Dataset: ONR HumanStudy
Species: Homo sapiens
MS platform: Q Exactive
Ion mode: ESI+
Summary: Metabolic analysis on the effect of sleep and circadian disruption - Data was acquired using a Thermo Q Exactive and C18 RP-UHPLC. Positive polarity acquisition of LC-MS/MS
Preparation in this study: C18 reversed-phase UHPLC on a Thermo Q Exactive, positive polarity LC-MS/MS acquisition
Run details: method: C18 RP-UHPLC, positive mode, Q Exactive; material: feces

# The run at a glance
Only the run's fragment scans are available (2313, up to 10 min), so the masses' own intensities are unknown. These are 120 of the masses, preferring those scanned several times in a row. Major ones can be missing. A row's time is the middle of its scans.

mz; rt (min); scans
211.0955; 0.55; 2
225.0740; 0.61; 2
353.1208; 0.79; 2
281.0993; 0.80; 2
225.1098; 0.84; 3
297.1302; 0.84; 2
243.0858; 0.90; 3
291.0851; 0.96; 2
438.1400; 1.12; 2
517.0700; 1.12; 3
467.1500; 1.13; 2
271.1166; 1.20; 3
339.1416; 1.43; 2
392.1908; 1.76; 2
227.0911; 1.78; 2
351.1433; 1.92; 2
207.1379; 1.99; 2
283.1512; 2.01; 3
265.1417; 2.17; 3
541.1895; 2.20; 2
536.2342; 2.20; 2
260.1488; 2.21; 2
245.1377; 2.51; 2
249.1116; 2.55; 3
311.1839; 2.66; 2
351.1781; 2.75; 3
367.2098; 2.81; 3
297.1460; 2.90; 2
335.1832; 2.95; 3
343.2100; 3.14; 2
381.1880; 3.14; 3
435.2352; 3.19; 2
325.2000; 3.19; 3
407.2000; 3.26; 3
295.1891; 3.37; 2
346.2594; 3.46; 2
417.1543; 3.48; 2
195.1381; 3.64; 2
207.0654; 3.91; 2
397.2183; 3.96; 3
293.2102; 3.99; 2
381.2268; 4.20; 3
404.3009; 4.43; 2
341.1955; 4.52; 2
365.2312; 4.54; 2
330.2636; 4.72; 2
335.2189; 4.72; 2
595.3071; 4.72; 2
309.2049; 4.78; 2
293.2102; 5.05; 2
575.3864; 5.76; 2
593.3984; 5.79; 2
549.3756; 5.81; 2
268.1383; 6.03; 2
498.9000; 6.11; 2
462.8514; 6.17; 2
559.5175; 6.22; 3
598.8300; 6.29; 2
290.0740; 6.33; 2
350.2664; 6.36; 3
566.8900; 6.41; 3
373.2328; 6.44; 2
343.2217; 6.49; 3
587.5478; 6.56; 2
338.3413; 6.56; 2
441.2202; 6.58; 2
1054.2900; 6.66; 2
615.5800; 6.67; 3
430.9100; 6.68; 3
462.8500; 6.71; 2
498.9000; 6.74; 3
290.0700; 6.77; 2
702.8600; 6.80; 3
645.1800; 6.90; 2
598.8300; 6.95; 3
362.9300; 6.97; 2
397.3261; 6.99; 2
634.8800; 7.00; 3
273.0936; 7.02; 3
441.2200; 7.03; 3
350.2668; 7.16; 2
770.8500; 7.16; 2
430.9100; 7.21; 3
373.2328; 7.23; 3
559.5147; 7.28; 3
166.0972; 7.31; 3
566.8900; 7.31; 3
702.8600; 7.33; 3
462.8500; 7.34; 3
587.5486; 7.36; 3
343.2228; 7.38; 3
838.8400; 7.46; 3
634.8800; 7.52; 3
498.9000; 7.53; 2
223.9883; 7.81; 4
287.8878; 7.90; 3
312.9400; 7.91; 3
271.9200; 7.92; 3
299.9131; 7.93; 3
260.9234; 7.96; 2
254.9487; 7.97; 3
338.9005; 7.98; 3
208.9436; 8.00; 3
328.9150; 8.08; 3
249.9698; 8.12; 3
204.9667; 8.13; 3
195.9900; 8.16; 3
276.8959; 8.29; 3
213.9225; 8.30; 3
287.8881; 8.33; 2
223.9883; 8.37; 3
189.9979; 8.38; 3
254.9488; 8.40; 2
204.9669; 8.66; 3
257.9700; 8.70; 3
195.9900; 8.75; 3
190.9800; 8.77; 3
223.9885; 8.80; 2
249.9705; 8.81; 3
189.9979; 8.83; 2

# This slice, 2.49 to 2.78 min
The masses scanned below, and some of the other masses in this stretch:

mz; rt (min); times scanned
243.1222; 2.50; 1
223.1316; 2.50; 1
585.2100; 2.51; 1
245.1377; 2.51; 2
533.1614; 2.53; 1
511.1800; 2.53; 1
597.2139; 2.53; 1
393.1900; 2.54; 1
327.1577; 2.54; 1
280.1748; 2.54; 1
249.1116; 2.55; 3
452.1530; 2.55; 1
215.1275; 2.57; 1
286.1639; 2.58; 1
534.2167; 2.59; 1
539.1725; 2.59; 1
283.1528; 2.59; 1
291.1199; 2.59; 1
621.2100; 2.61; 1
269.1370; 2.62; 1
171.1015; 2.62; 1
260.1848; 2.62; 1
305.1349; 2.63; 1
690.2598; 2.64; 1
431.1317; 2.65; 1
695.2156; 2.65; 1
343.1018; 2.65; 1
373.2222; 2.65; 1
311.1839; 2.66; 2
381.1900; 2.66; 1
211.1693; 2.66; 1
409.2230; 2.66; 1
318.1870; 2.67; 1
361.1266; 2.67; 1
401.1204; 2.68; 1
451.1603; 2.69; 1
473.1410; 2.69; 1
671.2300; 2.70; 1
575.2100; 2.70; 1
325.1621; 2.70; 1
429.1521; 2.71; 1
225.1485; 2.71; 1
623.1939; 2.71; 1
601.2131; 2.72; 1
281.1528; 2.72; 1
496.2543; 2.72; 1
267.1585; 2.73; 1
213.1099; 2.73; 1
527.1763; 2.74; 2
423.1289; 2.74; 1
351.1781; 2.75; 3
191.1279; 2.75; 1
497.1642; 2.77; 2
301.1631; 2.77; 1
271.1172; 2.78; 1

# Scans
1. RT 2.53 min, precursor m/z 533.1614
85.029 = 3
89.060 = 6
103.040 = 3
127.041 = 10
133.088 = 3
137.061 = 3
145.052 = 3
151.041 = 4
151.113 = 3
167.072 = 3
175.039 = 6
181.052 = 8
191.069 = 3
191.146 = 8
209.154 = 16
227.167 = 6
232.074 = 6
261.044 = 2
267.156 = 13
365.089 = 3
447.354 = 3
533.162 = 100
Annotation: Ion formula probably C24H30NaO12+. This ion alone may not settle the call. (p = 0.70).
Fragment ions:
m/z 85.029 C4H5O2+
m/z 89.060 C4H9O2+
m/z 103.040 C4H7O3+
m/z 175.039 C10H7O3+
m/z 191.069 C11H11O3+
m/z 209.154 C13H21O2+
m/z 261.044 C6H13O11+
m/z 267.156 C13H24NaO4+
m/z 365.089 C17H17O9+
m/z 533.162 precursor

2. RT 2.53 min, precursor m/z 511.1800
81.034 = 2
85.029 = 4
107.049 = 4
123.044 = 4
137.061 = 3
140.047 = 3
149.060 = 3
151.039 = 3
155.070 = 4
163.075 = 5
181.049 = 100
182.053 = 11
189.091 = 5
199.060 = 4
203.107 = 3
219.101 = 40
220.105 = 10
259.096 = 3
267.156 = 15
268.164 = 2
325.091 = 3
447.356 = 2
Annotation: Ion formula probably C24H31O12+. (p = 0.72).
Fragment ions:
m/z 123.044 C7H7O2+
m/z 163.075 C10H11O2+
m/z 181.049 C9H9O4+
m/z 189.091 C12H13O2+
m/z 219.101 C13H15O3+

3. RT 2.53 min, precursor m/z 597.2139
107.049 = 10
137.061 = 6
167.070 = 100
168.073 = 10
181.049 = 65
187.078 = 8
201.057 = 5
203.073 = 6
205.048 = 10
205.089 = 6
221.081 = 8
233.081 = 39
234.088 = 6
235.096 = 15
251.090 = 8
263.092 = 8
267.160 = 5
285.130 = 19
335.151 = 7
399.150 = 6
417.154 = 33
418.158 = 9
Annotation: Tentatively COc1cc(C(=O)C2COC(c3cc(OC)c(OC4OC(CO)C(O)C(O)C4O)c(OC)c3)C2CO)cc(OC)c1O or a related isomer (C28H36O14, [M+H]+). (p = 0.51). Likely class: Lignan glycosides.
Fragment ions:
m/z 107.049 C7H7O+
m/z 167.070 C9H11O3+
m/z 181.049 C9H9O4+
m/z 221.081 C12H13O4+
m/z 233.081 C13H13O4+
m/z 235.096 C13H15O4+
m/z 251.090 C13H15O5+
m/z 263.092 C14H15O5+
m/z 267.160 C15H23O4+
m/z 335.151 C18H23O6+
m/z 399.150 C15H27O12+
m/z 417.154 C22H25O8+

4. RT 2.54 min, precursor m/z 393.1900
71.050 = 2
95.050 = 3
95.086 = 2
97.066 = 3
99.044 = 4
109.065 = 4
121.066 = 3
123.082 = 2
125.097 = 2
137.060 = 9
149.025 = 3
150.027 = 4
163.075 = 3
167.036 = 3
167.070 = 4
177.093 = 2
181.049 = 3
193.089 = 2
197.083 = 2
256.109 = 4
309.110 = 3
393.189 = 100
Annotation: Ion formula probably C21H29O7+. (p = 0.59).
Fragment ions:
m/z 71.050 C4H7O+
m/z 95.050 C6H7O+
m/z 95.086 C7H11+
m/z 97.066 C6H9O+
m/z 99.044 C5H7O2+
m/z 109.065 C7H9O+
m/z 137.060 C8H9O2+
m/z 163.075 C10H11O2+
m/z 167.070 C9H11O3+
m/z 181.049 C9H9O4+
m/z 309.110 C19H17O4+
m/z 393.189 precursor

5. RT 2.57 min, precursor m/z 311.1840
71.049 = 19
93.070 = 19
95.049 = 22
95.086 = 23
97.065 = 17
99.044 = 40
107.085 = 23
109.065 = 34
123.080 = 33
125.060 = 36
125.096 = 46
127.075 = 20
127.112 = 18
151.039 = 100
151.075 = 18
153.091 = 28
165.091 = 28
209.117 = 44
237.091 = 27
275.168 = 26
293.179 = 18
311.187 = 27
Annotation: Ion formula probably C20H24NO2+. What was isolated is the M+1 isotope of that ion. (p = 0.67)

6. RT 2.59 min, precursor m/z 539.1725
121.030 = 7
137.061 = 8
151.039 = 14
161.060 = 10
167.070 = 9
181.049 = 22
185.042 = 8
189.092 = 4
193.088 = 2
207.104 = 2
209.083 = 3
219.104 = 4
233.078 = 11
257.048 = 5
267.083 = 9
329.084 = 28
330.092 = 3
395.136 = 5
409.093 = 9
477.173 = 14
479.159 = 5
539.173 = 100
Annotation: Tentatively COc1cc(C=CCO)cc(OC)c1OC1OC(COC(=O)CC(C)(O)CC(=O)O)C(O)C(O)C1O or a related isomer (C23H32O13, [M+Na]+). (p = 0.51).
Fragment ions:
m/z 121.030 C7H5O2+
m/z 151.039 C8H7O3+
m/z 161.060 C10H9O2+
m/z 167.070 C9H11O3+
m/z 181.049 C9H9O4+
m/z 185.042 C6H10NaO5+
m/z 189.092 C12H13O2+
m/z 233.078 C11H14NaO4+
m/z 267.083 C11H16NaO6+
m/z 329.084 C12H18NaO9+
m/z 395.136 C19H23O9+
m/z 477.173 C22H30NaO10+ (loss of CH2O3)
m/z 479.159 C23H27O11+
m/z 539.173 precursor
Chance of each structure for C23H32O13 [M+Na]+:
0.32 COc1cc(C=CCO)cc(OC)c1OC1OC(COC(=O)CC(C)(O)CC(=O)O)C(O)C(O)C1O
0.03 COc1cc(CC=COC2OC(COC(=O)CC(C)(O)CC(=O)O)C(O)C(O)C2O)cc(OC)c1O (in silico)
0.65 something else

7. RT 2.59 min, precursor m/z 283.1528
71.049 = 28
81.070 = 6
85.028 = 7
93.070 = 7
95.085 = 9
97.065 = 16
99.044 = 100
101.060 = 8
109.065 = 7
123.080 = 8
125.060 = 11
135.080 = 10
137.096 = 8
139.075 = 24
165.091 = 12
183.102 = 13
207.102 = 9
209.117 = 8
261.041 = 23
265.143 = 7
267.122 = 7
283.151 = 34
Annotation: Ion formula probably C15H23O5+. This ion alone may not settle the call. (p = 0.79).
Fragment ions:
m/z 71.049 C4H7O+
m/z 81.070 C6H9+
m/z 85.028 C4H5O2+
m/z 93.070 C7H9+
m/z 95.085 C7H11+
m/z 97.065 C6H9O+
m/z 99.044 C5H7O2+
m/z 101.060 C5H9O2+
m/z 109.065 C7H9O+
m/z 125.060 C7H9O2+
m/z 135.080 C9H11O+
m/z 137.096 C9H13O+
m/z 139.075 C8H11O2+
m/z 165.091 C10H13O2+
m/z 183.102 C10H15O3+
m/z 207.102 C12H15O3+ (loss of C3H8O2)
m/z 209.117 C12H17O3+ (loss of C3H6O2)
m/z 265.143 C15H21O4+ (loss of H2O)
m/z 267.122 C14H19O5+ (loss of CH4)
m/z 283.151 precursor

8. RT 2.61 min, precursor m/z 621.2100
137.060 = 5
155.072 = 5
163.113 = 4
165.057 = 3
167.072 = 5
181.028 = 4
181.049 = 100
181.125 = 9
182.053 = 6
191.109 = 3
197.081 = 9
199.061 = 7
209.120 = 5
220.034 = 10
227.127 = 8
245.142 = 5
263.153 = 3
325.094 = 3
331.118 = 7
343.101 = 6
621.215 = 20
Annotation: Likely formula C28H38O14 ([M+Na]+, ion C28H38NaO14+). A better scan would help confirm this. (p = 0.79).
Fragment ions:
m/z 137.060 C8H9O2+
m/z 181.049 C9H9O4+
m/z 197.081 C10H13O4+
m/z 199.061 C9H11O5+
m/z 331.118 C18H19O6+
m/z 621.215 precursor

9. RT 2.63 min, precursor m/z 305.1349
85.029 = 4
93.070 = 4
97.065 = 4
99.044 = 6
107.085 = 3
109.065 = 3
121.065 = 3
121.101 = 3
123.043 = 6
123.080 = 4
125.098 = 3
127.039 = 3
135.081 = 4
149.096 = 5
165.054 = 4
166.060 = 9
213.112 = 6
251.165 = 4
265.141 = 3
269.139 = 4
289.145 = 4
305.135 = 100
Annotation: Ion formula probably C15H22NaO5+. (p = 0.86).
Fragment ions:
m/z 85.029 C4H5O2+
m/z 93.070 C7H9+
m/z 97.065 C6H9O+
m/z 99.044 C5H7O2+
m/z 107.085 C8H11+
m/z 109.065 C7H9O+
m/z 121.065 C8H9O+
m/z 121.101 C9H13+
m/z 123.043 C7H7O2+
m/z 127.039 C6H7O3+
m/z 135.081 C9H11O+
m/z 149.096 C10H13O+
m/z 165.054 C9H9O3+
m/z 213.112 C11H17O4+ (loss of C4H5NaO)
m/z 269.139 C14H21O5+ (loss of CHNa)
m/z 305.135 precursor
Chance of each structure for C15H22O5 [M+Na]+:
0.11 Octyl gallate, CCCCCCCCOC(=O)c1cc(O)c(O)c(O)c1
0.89 something else

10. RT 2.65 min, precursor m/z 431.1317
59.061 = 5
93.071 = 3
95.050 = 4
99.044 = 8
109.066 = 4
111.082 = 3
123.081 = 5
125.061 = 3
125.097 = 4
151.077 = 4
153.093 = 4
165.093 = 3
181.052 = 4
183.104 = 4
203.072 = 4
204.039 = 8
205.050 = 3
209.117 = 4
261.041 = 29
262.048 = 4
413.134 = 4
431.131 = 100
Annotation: Fragments with one fitting formula: 111.082 C7H11O+, 109.066 C7H9O+, 95.050 C6H7O+, 93.071 C7H9+, 59.061 C2H7N2+. No confident formula. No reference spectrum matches.

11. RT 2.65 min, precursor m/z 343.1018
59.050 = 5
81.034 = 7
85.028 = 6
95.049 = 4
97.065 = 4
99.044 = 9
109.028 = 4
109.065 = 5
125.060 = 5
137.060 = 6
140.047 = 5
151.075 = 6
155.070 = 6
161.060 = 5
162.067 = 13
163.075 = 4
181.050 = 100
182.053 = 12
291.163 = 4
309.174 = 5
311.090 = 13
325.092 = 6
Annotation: Likely formula C15H18O9 ([M+H]+, ion C15H19O9+). (p = 0.79).
Fragment ions:
m/z 59.050 C3H7O+
m/z 81.034 C5H5O+
m/z 85.028 C4H5O2+
m/z 95.049 C6H7O+
m/z 97.065 C6H9O+
m/z 99.044 C5H7O2+
m/z 109.028 C6H5O2+
m/z 109.065 C7H9O+
m/z 125.060 C7H9O2+
m/z 137.060 C8H9O2+
m/z 151.075 C9H11O2+
m/z 155.070 C8H11O3+
m/z 161.060 C10H9O2+
m/z 163.075 C10H11O2+
m/z 181.050 C9H9O4+
m/z 325.092 C15H17O8+ (loss of H2O)

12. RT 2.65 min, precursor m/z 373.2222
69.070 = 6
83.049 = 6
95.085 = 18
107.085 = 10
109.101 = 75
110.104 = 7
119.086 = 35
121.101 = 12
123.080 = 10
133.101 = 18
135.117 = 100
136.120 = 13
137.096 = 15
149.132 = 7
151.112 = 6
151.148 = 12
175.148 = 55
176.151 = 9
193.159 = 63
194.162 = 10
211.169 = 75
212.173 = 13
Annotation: Likely formula C19H32O7 ([M+H]+, ion C19H33O7+). (p = 0.98). Likely class: Fatty Acyls.
Fragment ions:
m/z 69.070 C5H9+
m/z 83.049 C5H7O+
m/z 95.085 C7H11+
m/z 107.085 C8H11+
m/z 109.101 C8H13+
m/z 119.086 C9H11+
m/z 121.101 C9H13+
m/z 133.101 C10H13+
m/z 135.117 C10H15+
m/z 137.096 C9H13O+
m/z 149.132 C11H17+
m/z 151.112 C10H15O+
m/z 151.148 C11H19+
m/z 175.148 C13H19+
m/z 193.159 C13H21O+
m/z 211.169 C13H23O2+
Chance of each structure for C19H32O7 [M+H]+:
0.12 CC1=CC(=O)CC(C)(C)C1CCC(C)OC1OC(CO)C(O)C(O)C1O
0.88 something else

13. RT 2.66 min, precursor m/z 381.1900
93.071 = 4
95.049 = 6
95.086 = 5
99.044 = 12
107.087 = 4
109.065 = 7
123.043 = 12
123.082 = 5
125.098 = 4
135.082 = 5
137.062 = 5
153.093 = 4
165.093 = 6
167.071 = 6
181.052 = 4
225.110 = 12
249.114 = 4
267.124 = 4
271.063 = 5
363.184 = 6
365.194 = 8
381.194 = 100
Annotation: Fragments with one fitting formula: 107.087 C8H11+, 95.086 C7H11+, 93.071 C7H9+. No confident formula. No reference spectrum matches.

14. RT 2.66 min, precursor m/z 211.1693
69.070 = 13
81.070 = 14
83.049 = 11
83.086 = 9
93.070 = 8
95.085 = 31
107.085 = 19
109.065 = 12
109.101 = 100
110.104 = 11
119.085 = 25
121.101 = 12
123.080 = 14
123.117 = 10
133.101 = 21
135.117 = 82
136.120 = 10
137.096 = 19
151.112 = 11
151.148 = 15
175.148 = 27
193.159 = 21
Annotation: Likely formula C13H22O2 ([M+H]+, ion C13H23O2+). (p = 0.83).
Fragment ions:
m/z 69.070 C5H9+
m/z 81.070 C6H9+
m/z 83.049 C5H7O+
m/z 83.086 C6H11+
m/z 93.070 C7H9+
m/z 95.085 C7H11+
m/z 107.085 C8H11+
m/z 109.065 C7H9O+
m/z 109.101 C8H13+
m/z 121.101 C9H13+ (loss of C4H10O2)
m/z 123.117 C9H15+ (loss of C4H8O2)
m/z 133.101 C10H13+
m/z 135.117 C10H15+ (loss of C3H8O2)
m/z 137.096 C9H13O+ (loss of C4H10O)
m/z 151.112 C10H15O+ (loss of C3H8O)
m/z 151.148 C11H19+ (loss of C2H4O2)
m/z 175.148 C13H19+ (loss of 2 H2O)
m/z 193.159 C13H21O+ (loss of H2O)

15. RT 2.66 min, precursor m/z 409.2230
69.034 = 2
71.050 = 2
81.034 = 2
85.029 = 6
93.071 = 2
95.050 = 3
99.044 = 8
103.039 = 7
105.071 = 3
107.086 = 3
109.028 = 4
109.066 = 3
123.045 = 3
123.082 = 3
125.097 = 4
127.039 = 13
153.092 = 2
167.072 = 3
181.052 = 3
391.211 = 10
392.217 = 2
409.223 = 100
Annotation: Ion formula probably C20H34NaO7+. A better scan would help confirm this. (p = 0.68).
Fragment ions:
m/z 69.034 C4H5O+
m/z 71.050 C4H7O+
m/z 81.034 C5H5O+
m/z 85.029 C4H5O2+
m/z 93.071 C7H9+
m/z 95.050 C6H7O+
m/z 99.044 C5H7O2+
m/z 103.039 C4H7O3+
m/z 105.071 C8H9+
m/z 107.086 C8H11+
m/z 109.028 C6H5O2+
m/z 109.066 C7H9O+
m/z 123.045 C7H7O2+
m/z 127.039 C6H7O3+
m/z 391.211 C20H32NaO6+ (loss of H2O)
m/z 409.223 precursor

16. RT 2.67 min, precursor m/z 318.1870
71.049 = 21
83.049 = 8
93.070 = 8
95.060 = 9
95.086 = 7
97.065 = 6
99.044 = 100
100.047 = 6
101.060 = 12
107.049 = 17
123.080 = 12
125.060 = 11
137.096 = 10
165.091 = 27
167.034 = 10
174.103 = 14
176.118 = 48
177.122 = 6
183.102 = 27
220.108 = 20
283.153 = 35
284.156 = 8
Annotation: Fragments with one fitting formula: 95.086 C7H11+, 95.060 C5H7N2+, 93.070 C7H9+. No confident formula. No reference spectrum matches.

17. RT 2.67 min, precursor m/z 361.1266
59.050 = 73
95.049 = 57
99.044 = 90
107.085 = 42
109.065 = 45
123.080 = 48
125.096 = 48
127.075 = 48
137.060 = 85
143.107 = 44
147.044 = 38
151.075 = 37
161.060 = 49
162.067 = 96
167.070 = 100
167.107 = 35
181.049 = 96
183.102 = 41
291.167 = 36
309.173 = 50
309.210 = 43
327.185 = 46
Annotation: Ion formula probably C19H21O7+. (p = 0.76).
Fragment ions:
m/z 59.050 C3H7O+
m/z 95.049 C6H7O+
m/z 99.044 C5H7O2+
m/z 107.085 C8H11+
m/z 109.065 C7H9O+
m/z 127.075 C7H11O2+
m/z 137.060 C8H9O2+
m/z 143.107 C8H15O2+
m/z 147.044 C9H7O2+
m/z 151.075 C9H11O2+
m/z 161.060 C10H9O2+
m/z 167.070 C9H11O3+
m/z 167.107 C10H15O2+
m/z 181.049 C9H9O4+
m/z 183.102 C10H15O3+

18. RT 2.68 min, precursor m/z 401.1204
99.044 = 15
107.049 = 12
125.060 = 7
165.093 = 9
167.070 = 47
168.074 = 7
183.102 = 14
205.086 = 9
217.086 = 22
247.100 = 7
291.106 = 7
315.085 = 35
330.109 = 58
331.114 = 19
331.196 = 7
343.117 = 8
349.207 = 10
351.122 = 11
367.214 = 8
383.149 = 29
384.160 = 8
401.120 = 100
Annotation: Reads as metal adduct ion. (p = 0.50)

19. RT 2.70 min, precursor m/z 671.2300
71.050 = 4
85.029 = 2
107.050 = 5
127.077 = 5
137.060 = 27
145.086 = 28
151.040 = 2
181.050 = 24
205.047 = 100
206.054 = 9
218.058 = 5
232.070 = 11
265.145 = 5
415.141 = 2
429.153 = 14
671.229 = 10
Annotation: Ranked ion formulas (unconfirmed): C29H39N2O16+ 0.10. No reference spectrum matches.

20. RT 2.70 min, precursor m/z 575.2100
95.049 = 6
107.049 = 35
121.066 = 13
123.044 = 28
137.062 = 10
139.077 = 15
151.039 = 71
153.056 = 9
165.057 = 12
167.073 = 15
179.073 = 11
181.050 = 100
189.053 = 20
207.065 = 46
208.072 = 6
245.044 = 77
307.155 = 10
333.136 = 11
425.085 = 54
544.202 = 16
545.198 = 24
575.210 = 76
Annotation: Ion formula probably C27H36NaO12+. (p = 0.59).
Fragment ions:
m/z 95.049 C6H7O+
m/z 107.049 C7H7O+
m/z 121.066 C8H9O+
m/z 123.044 C7H7O2+
m/z 151.039 C8H7O3+
m/z 181.050 C9H9O4+
m/z 189.053 C9H10NaO3+
m/z 207.065 C11H11O4+
m/z 307.155 C17H23O5+
m/z 545.198 C26H34NaO11+ (loss of CH2O)
m/z 575.210 precursor

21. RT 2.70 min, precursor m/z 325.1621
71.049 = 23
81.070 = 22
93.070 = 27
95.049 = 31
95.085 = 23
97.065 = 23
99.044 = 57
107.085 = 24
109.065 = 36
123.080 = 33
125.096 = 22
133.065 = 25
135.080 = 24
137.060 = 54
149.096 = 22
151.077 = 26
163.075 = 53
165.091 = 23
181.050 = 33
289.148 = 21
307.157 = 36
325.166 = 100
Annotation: Fragments with one fitting formula: 107.085 C8H11+, 95.085 C7H11+, 93.070 C7H9+, 81.070 C6H9+. Ranked ion formulas (unconfirmed): C17H25O6+ 0.14. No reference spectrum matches.

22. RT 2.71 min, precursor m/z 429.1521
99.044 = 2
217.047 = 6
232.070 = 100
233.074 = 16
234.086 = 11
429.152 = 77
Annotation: [M+Na]+ of C21H26O8; best candidate, uncertain: COc1cc(C(O)C(CO)Oc2c(OC)cc(C=CCO)cc2OC)ccc1O. (p = 0.59).
Fragment ions:
m/z 217.047 C10H10NaO4+
m/z 429.152 precursor
Chance of each structure for C21H26O8 [M+Na]+:
0.59 COc1cc(C(O)C(CO)Oc2c(OC)cc(C=CCO)cc2OC)ccc1O
0.04 COc1ccc(C(O)C(CO)Oc2c(OC)cc(C=CCO)cc2OC)cc1O
0.37 something else

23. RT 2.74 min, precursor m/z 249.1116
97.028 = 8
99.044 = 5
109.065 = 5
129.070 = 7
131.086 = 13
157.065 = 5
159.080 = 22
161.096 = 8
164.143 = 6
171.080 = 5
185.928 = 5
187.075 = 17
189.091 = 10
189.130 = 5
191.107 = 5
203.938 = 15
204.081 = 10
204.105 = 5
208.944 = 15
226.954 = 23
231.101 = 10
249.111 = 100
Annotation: Composition C14H17O4+; not identified further. (p = 0.99).
Fragment ions:
m/z 97.028 C5H5O2+
m/z 99.044 C5H7O2+
m/z 109.065 C7H9O+
m/z 129.070 C10H9+
m/z 131.086 C10H11+
m/z 157.065 C11H9O+ (loss of C3H8O3)
m/z 159.080 C11H11O+ (loss of C3H6O3)
m/z 161.096 C11H13O+ (loss of C3H4O3)
m/z 171.080 C12H11O+ (loss of C2H6O3)
m/z 187.075 C12H11O2+ (loss of C2H6O2)
m/z 189.091 C12H13O2+ (loss of C2H4O2)
m/z 191.107 C12H15O2+ (loss of C2H2O2)
m/z 231.101 C14H15O3+ (loss of H2O)
m/z 249.111 precursor

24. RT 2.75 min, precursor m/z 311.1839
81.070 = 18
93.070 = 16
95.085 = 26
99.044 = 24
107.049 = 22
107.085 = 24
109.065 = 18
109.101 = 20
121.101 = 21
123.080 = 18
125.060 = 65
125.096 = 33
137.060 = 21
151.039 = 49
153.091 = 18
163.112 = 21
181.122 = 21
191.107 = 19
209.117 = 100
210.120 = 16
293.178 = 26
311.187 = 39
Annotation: Ion formula probably C17H27O5+. This ion alone may not settle the call. (p = 0.87).
Fragment ions:
m/z 81.070 C6H9+
m/z 93.070 C7H9+
m/z 95.085 C7H11+
m/z 99.044 C5H7O2+
m/z 107.049 C7H7O+
m/z 107.085 C8H11+
m/z 109.065 C7H9O+
m/z 109.101 C8H13+
m/z 121.101 C9H13+
m/z 125.060 C7H9O2+
m/z 137.060 C8H9O2+
m/z 151.039 C8H7O3+
m/z 153.091 C9H13O2+
m/z 163.112 C11H15O+
m/z 181.122 C11H17O2+
m/z 191.107 C12H15O2+
m/z 209.117 C12H17O3+
m/z 311.187 precursor

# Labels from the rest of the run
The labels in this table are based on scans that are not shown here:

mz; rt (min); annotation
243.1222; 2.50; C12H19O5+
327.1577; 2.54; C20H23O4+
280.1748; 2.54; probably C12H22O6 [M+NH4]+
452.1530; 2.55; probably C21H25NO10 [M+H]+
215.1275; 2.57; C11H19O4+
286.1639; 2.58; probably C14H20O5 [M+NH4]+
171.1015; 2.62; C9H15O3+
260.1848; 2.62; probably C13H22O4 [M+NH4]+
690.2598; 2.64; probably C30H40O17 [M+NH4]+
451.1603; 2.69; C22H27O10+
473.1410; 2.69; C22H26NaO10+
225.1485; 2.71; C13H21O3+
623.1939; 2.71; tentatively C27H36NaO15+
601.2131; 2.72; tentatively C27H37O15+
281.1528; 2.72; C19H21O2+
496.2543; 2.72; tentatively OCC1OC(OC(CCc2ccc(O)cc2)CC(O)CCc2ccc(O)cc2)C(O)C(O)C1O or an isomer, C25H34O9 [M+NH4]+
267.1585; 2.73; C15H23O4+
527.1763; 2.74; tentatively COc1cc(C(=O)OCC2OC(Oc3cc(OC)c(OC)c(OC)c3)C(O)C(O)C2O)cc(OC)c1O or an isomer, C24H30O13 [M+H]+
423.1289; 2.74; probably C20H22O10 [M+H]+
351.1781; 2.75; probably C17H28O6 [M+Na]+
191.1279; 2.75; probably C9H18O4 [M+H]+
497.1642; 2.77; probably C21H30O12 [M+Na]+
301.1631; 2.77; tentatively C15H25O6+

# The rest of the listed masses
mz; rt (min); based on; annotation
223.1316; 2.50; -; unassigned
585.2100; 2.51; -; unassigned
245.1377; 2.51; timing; probably [M+H-H2O]+ of the molecule that gives 280.1748 (C12H22O6)
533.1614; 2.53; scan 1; tentatively C24H30NaO12+
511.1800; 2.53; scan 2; tentatively C24H31O12+
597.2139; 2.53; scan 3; tentatively COc1cc(C(=O)C2COC(c3cc(OC)c(OC4OC(CO)C(O)C(O)C4O)c(OC)c3)C2CO)cc(OC)c1O or an isomer, C28H36O14 [M+H]+
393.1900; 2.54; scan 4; tentatively C21H29O7+
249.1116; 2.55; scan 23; C14H17O4+
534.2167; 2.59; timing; probably [M+NH4]+ of the molecule that gives 539.1725 (C23H32O13)
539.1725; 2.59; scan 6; tentatively COc1cc(C=CCO)cc(OC)c1OC1OC(COC(=O)CC(C)(O)CC(=O)O)C(O)C(O)C1O or an isomer, C23H32O13 [M+Na]+
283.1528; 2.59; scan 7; tentatively C15H23O5+
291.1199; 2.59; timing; probably [M+Na]+ of the molecule that gives 286.1639 (C14H20O5)
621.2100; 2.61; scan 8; probably C28H38O14 [M+Na]+
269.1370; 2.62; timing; probably [M+H]+ of the molecule that gives 286.1639 (C14H20O5)
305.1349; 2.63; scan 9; tentatively C15H22NaO5+
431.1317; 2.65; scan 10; unassigned
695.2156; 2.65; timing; probably [M+Na]+ of the molecule that gives 690.2598 (C30H40O17)
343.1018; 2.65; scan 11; probably C15H18O9 [M+H]+
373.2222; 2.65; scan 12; probably C19H32O7 [M+H]+
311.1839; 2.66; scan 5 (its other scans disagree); perhaps an isotope peak of C20H24NO2+
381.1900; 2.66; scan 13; unassigned
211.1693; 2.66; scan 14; probably C13H22O2 [M+H]+
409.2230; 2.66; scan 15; tentatively C20H34NaO7+
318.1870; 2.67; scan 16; unassigned
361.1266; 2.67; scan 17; tentatively C19H21O7+
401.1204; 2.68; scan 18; probably a metal adduct ion
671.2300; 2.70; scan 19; unassigned
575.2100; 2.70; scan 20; tentatively C27H36NaO12+
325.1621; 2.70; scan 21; unassigned
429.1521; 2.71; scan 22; tentatively COc1cc(C(O)C(CO)Oc2c(OC)cc(C=CCO)cc2OC)ccc1O, C21H26O8 [M+Na]+
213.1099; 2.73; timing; probably [M+Na]+ of the molecule that gives 191.1279 (C9H18O4)
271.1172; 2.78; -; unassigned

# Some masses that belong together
- At 2.54 min, 2 masses probably come from one molecule, C12H22O6: 280.1748 [M+NH4]+ and 245.1377 [M+H-H2O]+.
- At 2.58 min, 3 masses probably come from one molecule, C14H20O5: 286.1639 [M+NH4]+, 269.1370 [M+H]+ and 291.1199 [M+Na]+.
- At 2.59 min, 2 masses probably come from one molecule, tentatively COc1cc(C=CCO)cc(OC)c1OC1OC(COC(=O)CC(C)(O)CC(=O)O)C(O)C(O)C1O or an isomer (C23H32O13): 539.1725 [M+Na]+ and 534.2167 [M+NH4]+.
- At 2.64 min, 2 masses probably come from one molecule, C30H40O17: 690.2598 [M+NH4]+ and 695.2156 [M+Na]+.
- At 2.75 min, 2 masses probably come from one molecule, C9H18O4: 191.1279 [M+H]+ and 213.1099 [M+Na]+.